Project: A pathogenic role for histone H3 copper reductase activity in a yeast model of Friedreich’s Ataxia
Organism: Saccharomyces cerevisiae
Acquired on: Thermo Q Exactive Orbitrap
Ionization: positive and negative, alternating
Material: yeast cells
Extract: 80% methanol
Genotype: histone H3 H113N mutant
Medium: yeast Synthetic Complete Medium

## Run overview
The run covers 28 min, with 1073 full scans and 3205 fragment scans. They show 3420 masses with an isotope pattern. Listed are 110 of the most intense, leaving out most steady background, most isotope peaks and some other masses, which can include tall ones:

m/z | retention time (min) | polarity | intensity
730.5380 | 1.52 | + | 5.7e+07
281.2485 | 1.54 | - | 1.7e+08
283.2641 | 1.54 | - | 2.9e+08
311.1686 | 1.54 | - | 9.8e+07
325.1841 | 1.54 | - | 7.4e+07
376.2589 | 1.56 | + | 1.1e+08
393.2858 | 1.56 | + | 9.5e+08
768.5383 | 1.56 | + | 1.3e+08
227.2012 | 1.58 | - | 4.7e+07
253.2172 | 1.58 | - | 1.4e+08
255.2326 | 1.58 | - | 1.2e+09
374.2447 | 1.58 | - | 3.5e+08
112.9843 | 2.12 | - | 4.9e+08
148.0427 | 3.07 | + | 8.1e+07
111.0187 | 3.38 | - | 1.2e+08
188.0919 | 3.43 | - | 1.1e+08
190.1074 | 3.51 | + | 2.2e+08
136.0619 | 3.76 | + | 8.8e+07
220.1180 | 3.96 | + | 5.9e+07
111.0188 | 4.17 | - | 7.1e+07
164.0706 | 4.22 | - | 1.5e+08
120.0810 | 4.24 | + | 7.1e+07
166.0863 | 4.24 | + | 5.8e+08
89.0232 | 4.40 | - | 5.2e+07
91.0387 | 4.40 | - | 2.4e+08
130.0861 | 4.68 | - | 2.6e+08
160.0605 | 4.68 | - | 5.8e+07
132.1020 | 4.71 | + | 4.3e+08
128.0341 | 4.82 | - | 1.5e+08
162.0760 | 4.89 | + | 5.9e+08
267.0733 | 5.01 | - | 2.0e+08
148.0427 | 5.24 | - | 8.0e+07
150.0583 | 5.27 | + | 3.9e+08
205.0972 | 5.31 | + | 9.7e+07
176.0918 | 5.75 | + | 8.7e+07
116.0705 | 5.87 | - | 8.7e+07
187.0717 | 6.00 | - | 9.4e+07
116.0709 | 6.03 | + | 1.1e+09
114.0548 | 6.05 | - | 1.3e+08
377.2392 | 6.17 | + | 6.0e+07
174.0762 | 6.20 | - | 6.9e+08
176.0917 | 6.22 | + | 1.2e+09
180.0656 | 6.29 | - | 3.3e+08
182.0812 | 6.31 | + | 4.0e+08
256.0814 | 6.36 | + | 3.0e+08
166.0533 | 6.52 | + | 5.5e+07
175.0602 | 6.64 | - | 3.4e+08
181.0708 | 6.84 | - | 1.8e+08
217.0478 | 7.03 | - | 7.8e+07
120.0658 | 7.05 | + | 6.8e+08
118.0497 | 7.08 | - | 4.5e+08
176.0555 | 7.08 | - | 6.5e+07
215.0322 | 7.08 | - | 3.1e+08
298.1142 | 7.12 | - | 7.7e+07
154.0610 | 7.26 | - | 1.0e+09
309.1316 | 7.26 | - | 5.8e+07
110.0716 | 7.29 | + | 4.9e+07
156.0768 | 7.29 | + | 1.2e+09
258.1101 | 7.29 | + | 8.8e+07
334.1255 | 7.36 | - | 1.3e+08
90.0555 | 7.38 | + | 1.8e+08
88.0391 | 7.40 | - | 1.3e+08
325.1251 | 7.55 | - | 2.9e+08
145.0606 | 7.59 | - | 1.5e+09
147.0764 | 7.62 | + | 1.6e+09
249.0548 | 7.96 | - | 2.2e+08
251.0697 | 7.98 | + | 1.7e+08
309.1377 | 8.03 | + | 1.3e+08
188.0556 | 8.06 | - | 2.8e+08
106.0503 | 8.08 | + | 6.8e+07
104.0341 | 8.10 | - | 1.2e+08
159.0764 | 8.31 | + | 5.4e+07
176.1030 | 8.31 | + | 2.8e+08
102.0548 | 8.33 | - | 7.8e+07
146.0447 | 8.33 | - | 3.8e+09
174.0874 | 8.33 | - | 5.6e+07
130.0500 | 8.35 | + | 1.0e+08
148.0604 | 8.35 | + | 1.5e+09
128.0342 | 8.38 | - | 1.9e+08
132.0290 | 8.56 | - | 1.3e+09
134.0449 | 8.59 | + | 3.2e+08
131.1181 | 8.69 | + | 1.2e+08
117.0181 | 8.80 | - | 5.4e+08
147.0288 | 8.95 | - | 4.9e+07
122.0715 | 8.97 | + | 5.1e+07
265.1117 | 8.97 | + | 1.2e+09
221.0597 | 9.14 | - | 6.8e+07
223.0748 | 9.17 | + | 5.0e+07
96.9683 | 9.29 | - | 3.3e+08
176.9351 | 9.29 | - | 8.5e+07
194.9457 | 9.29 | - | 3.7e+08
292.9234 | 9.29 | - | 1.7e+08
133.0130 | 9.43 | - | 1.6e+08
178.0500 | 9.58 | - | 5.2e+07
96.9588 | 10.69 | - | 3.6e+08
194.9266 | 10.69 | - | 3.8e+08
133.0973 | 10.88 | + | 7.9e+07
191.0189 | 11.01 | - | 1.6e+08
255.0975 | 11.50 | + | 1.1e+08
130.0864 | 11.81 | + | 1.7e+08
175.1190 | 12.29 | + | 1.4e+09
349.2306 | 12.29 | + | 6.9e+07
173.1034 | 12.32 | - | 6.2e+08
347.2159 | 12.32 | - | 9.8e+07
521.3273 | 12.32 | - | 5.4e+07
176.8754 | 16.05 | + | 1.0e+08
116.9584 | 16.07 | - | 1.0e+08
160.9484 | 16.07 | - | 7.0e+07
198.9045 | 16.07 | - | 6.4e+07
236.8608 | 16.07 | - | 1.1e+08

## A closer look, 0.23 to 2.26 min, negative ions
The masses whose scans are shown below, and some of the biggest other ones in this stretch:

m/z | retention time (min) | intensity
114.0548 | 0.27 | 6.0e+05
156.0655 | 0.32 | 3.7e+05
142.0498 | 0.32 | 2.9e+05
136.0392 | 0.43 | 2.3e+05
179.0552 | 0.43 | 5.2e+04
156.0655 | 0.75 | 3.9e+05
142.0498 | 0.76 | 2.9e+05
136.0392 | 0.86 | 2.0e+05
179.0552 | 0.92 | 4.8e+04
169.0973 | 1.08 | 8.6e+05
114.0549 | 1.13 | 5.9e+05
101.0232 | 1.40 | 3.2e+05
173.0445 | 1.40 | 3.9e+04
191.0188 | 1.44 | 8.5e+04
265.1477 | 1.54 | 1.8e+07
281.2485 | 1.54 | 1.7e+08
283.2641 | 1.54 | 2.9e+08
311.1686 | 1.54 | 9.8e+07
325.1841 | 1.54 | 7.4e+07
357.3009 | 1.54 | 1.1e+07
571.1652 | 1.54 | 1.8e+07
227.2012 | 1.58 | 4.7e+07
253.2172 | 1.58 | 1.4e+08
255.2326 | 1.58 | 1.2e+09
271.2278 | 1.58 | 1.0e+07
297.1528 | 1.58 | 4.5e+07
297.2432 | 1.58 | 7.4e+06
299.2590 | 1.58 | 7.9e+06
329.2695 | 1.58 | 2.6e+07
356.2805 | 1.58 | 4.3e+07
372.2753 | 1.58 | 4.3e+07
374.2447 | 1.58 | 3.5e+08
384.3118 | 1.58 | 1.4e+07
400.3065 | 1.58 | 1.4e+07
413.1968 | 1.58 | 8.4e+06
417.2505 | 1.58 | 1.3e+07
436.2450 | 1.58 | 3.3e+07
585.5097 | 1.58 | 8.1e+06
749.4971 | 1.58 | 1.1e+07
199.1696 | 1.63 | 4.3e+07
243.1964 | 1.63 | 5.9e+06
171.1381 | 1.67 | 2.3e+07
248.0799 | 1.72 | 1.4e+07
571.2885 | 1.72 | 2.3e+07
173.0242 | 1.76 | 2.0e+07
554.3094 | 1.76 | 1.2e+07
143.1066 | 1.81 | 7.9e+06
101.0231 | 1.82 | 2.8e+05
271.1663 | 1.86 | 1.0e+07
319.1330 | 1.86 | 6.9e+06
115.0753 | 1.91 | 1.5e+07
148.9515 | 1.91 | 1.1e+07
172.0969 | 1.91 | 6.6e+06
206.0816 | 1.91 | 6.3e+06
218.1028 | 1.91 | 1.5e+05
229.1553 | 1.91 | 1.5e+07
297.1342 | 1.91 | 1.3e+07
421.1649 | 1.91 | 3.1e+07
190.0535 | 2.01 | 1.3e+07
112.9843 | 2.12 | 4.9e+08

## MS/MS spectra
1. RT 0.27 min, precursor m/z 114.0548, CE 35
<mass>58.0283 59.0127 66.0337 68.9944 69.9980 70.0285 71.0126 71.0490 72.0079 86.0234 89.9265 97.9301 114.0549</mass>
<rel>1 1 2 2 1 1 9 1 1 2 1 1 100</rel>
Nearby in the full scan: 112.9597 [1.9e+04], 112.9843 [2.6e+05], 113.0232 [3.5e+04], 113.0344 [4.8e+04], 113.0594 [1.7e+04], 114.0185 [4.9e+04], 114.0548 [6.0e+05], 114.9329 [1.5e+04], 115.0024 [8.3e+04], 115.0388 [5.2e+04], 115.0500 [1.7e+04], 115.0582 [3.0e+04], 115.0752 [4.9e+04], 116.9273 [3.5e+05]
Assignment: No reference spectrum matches. No formula scored well. Losses from the precursor: C2H4 to 86.0234, HNCO to 71.0490.

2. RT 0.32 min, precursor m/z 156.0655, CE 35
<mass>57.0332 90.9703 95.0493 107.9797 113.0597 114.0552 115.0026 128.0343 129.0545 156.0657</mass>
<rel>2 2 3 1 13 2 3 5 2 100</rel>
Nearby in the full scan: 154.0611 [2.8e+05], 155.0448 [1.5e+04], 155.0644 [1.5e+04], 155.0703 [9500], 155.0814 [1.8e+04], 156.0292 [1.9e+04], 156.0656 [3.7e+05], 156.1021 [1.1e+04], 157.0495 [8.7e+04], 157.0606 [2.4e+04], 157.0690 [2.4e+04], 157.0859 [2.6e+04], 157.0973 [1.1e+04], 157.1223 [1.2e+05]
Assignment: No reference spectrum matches. No formula scored well. Losses from the precursor: HCN to 129.0545, C2H4 to 128.0343, C2H2O to 114.0552, HNCO to 113.0597.

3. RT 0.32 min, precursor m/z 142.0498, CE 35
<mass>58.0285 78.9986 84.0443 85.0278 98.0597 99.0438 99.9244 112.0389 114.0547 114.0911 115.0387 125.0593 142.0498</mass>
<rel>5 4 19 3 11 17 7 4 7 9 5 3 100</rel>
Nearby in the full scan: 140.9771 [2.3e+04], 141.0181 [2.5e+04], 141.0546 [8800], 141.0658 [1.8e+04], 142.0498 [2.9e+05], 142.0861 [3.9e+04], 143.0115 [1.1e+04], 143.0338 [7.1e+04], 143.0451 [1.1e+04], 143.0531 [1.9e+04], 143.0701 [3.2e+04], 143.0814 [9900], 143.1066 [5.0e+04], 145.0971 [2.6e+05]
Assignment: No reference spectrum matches. No formula scored well. Losses from the precursor: HCN to 115.0387, CO to 114.0547, HNCO to 99.0438, CO2 to 98.0597.

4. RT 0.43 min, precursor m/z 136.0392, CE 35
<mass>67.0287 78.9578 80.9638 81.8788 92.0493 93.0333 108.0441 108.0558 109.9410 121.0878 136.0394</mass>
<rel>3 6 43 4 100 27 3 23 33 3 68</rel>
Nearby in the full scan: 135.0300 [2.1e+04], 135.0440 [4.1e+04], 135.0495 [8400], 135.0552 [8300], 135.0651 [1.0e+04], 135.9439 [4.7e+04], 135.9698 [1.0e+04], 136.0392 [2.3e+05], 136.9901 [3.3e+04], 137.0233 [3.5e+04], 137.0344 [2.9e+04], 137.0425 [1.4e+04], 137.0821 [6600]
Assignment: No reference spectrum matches. No formula scored well. Losses from the precursor: HNCO to 93.0333, CO2 to 92.0493.

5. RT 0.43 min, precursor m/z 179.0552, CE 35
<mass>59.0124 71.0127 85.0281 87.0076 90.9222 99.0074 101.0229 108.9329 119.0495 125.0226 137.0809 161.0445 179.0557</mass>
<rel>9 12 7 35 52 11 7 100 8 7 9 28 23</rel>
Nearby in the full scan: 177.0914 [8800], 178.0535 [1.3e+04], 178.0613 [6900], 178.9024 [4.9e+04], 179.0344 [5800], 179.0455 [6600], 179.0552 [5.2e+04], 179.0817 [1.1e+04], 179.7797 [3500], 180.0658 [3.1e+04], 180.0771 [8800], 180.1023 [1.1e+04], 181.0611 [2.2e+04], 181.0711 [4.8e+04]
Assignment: Ion formula probably C6H11O6-. The call may need more than this one scan. Some main peaks are unassigned, so the spectrum may be mixed. The spectrum may be mixed.

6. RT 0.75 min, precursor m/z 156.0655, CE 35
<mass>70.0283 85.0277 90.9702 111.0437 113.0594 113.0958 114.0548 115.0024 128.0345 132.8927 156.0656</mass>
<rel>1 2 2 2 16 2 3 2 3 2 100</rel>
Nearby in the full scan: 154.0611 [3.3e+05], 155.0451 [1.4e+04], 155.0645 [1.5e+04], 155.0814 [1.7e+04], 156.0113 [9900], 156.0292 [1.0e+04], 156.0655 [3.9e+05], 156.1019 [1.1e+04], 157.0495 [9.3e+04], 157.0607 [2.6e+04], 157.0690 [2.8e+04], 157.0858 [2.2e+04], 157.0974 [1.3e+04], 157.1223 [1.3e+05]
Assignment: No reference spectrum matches. No formula scored well. Losses from the precursor: C2H4 to 128.0345, C2H2O to 114.0548, HNCO to 113.0594, CH3NO to 111.0437.

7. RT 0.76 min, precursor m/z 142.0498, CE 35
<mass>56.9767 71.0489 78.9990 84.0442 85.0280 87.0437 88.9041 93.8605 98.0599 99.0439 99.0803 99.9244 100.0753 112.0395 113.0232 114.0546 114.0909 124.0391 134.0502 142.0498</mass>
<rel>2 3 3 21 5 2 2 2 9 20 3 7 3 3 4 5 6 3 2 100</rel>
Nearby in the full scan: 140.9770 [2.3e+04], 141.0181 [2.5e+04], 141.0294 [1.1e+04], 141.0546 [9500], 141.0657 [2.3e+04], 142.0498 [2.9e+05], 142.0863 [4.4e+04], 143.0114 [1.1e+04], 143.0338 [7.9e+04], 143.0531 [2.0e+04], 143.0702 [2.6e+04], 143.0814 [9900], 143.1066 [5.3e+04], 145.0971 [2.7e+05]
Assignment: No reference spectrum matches. No formula scored well. Losses from the precursor: CO to 114.0546, CH2O to 112.0395, HNCO to 99.0439, CO2 to 98.0599.

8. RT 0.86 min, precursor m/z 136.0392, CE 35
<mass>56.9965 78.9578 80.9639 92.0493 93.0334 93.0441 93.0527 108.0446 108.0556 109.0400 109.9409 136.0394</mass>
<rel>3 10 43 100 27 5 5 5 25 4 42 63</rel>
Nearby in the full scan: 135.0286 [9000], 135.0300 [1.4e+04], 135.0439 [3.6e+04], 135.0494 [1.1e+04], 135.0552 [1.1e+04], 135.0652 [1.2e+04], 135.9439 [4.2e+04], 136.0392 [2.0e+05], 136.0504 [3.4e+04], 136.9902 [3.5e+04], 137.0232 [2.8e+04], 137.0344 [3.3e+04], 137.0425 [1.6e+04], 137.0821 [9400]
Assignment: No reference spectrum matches. No formula scored well. Losses from the precursor: HNCO to 93.0334, CO2 to 92.0493.

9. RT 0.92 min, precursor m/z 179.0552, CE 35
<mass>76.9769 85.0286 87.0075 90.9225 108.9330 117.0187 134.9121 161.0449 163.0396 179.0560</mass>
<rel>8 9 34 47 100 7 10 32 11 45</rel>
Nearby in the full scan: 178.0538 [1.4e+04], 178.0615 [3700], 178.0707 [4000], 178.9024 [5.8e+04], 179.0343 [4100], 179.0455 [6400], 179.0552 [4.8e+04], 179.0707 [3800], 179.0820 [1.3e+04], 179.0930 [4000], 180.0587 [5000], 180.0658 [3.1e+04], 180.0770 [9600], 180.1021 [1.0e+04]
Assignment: Ion formula probably C6H11O6-. The call may need more than this one scan. Some main peaks are unassigned, so the spectrum may be mixed. The spectrum may be mixed.

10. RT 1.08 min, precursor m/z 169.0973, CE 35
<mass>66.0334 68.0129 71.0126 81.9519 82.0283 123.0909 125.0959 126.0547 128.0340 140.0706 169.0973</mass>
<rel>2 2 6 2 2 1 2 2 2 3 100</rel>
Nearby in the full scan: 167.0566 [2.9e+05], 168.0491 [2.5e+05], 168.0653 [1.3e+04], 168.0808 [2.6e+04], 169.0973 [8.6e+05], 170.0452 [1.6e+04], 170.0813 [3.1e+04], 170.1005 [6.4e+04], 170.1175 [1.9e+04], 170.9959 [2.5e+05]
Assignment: Ion formula probably C8H13N2O2-. The call may need more than this one scan.

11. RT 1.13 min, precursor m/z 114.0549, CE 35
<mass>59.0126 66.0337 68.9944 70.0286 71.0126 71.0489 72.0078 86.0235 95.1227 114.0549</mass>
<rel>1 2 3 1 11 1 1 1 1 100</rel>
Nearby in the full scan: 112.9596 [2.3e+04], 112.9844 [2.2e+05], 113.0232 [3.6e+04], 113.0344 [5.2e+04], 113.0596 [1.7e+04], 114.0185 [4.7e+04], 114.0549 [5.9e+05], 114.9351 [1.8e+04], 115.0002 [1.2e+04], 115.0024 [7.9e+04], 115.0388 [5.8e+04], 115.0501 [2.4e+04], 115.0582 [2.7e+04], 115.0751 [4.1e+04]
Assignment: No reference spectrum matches. No formula scored well. Losses from the precursor: C2H4 to 86.0235, C3H6 to 72.0078.

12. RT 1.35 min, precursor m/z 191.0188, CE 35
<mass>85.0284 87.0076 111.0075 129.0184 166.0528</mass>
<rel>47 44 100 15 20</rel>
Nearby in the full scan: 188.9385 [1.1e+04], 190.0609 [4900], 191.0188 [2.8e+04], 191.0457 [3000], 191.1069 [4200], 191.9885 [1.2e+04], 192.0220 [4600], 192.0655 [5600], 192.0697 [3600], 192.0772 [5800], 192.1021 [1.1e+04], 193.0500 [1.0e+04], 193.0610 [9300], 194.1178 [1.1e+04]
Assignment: Ion formula probably C6H7O7-. The call may need more than this one scan.

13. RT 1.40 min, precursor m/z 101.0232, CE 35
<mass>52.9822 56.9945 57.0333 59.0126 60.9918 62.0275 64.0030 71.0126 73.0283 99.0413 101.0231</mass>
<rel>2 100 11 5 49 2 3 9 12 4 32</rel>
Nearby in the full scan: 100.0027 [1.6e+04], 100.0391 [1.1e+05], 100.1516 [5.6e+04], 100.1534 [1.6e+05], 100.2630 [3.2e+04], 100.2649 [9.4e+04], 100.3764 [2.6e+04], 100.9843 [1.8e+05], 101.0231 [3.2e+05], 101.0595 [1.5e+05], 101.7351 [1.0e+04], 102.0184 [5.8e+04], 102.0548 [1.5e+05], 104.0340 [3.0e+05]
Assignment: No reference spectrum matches. No formula scored well. The spectrum may be mixed.

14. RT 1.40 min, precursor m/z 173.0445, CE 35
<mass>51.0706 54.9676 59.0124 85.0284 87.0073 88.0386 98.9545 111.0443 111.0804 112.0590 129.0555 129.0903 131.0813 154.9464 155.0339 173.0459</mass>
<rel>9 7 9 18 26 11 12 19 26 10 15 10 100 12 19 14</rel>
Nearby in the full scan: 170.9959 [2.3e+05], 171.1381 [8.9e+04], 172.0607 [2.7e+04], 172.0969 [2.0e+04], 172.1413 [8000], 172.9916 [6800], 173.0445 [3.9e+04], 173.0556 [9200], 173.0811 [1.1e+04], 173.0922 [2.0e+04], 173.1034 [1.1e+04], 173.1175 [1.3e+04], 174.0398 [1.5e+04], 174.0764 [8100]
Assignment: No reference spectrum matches. No formula scored well. The spectrum may be mixed.

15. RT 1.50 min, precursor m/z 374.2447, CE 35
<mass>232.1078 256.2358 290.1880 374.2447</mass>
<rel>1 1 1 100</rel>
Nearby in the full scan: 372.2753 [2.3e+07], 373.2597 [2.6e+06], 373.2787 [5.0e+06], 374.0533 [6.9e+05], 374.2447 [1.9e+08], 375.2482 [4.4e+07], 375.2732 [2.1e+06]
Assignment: Ion formula probably C21H32N3O3-.

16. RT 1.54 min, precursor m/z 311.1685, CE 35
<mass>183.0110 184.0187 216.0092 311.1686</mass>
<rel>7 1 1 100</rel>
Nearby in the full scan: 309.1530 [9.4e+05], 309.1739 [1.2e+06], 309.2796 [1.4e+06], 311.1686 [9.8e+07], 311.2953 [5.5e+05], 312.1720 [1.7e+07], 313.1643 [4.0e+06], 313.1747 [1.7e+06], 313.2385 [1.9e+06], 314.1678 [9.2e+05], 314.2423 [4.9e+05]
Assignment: Composition C17H27O3S-; not identified further. This scan alone may not settle the call.

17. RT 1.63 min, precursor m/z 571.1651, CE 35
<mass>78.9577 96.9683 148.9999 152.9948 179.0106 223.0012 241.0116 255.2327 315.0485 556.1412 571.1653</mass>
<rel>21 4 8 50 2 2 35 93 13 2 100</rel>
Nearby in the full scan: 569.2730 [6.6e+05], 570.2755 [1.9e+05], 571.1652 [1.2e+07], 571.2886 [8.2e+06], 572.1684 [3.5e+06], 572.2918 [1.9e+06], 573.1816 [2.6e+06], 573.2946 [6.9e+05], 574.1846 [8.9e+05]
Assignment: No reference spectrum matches. Formula candidates: C20H31N2O17- 0.10.

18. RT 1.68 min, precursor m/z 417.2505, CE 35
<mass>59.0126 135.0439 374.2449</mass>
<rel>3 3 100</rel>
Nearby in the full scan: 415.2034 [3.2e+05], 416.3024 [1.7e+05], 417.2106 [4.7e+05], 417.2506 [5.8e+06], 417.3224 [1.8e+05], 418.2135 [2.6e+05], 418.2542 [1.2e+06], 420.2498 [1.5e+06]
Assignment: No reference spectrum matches. Formula candidates: C22H33N4O4- 0.26. Losses from the precursor: HNCO to 374.2449.

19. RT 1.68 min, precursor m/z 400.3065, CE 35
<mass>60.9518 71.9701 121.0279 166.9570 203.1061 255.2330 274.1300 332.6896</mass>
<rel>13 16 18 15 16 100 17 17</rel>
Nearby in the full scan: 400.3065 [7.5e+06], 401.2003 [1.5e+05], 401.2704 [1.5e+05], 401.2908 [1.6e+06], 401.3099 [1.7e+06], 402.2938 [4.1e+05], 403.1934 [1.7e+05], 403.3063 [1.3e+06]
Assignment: Ion formula probably C22H42NO5-.

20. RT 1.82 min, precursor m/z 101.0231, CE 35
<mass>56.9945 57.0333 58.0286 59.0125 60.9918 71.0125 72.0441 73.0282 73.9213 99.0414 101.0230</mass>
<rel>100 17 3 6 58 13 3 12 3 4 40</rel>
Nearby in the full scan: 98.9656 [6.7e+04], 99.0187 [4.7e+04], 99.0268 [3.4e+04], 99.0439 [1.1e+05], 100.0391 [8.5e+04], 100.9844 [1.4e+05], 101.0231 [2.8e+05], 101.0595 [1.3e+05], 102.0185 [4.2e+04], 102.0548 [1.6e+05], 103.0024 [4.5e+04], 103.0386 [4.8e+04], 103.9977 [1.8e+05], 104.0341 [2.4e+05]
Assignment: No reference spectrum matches. No formula scored well. Losses from the precursor: CO to 73.0282, CH2O to 71.0125, CO2 to 57.0333.

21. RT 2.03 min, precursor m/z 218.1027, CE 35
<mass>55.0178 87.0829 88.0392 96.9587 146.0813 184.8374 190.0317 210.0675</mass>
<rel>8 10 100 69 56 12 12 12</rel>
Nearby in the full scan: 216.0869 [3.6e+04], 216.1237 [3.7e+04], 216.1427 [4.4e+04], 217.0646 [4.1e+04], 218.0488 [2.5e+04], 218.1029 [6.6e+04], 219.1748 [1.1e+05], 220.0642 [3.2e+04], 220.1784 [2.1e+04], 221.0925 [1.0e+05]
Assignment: Ion formula probably C9H16NO5-.

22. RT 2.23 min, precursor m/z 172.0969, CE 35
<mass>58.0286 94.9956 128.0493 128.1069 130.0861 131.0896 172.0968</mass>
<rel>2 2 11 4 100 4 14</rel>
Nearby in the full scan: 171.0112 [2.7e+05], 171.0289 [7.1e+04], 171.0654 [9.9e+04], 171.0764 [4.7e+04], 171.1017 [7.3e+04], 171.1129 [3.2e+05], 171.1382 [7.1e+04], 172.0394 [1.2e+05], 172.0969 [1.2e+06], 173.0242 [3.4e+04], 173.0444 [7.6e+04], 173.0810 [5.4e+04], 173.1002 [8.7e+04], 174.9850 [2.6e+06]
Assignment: Ion formula probably C8H14NO3-. The call may need more than this one scan.

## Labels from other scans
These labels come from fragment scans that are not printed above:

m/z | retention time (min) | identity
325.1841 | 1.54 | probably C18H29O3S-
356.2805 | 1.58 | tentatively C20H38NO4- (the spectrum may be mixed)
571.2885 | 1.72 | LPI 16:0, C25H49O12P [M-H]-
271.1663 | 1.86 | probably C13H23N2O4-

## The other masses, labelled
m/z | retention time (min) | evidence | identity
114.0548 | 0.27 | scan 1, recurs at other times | unknown (perhaps background, or a peak's tail)
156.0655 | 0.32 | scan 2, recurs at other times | unknown (perhaps background, or a peak's tail)
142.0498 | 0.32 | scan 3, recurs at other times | unknown (perhaps background, or a peak's tail)
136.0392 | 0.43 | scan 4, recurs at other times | unknown (perhaps background, or a peak's tail)
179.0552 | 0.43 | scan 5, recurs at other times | tentatively C6H11O6- (the spectrum may be mixed) (perhaps background, or a peak's tail)
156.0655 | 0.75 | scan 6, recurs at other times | unknown (perhaps background, or a peak's tail)
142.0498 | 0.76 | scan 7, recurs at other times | unknown (perhaps background, or a peak's tail)
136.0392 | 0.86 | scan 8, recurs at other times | unknown (perhaps background, or a peak's tail)
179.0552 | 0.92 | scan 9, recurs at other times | tentatively C6H11O6- (the spectrum may be mixed) (perhaps background, or a peak's tail)
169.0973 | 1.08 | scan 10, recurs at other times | tentatively C8H13N2O2- (perhaps background, or a peak's tail)
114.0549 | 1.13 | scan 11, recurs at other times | unknown (perhaps background, or a peak's tail)
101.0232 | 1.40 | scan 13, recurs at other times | unknown (perhaps background, or a peak's tail)
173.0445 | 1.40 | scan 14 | unknown
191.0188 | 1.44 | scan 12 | tentatively C6H7O7-
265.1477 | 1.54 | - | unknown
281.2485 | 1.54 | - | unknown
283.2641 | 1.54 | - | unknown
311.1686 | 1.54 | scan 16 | probably C17H27O3S-
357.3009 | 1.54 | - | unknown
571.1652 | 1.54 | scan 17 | unknown
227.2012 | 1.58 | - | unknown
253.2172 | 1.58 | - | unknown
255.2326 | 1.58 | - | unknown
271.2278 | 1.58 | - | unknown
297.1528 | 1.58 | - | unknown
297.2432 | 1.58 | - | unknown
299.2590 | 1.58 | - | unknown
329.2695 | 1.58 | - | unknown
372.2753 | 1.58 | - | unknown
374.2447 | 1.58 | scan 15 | tentatively C21H32N3O3-
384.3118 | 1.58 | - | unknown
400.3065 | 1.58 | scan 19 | tentatively C22H42NO5-
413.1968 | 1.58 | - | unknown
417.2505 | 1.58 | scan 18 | unknown
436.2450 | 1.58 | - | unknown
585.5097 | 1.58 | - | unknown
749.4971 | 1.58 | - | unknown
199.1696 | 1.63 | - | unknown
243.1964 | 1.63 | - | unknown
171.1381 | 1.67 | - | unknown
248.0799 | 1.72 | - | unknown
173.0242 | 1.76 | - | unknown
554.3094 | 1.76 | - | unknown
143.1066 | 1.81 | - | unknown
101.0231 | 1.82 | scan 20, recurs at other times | unknown (perhaps background, or a peak's tail)
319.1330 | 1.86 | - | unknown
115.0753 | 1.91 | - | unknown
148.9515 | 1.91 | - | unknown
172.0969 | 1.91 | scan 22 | tentatively C8H14NO3-
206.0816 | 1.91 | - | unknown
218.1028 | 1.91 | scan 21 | tentatively C9H16NO5-
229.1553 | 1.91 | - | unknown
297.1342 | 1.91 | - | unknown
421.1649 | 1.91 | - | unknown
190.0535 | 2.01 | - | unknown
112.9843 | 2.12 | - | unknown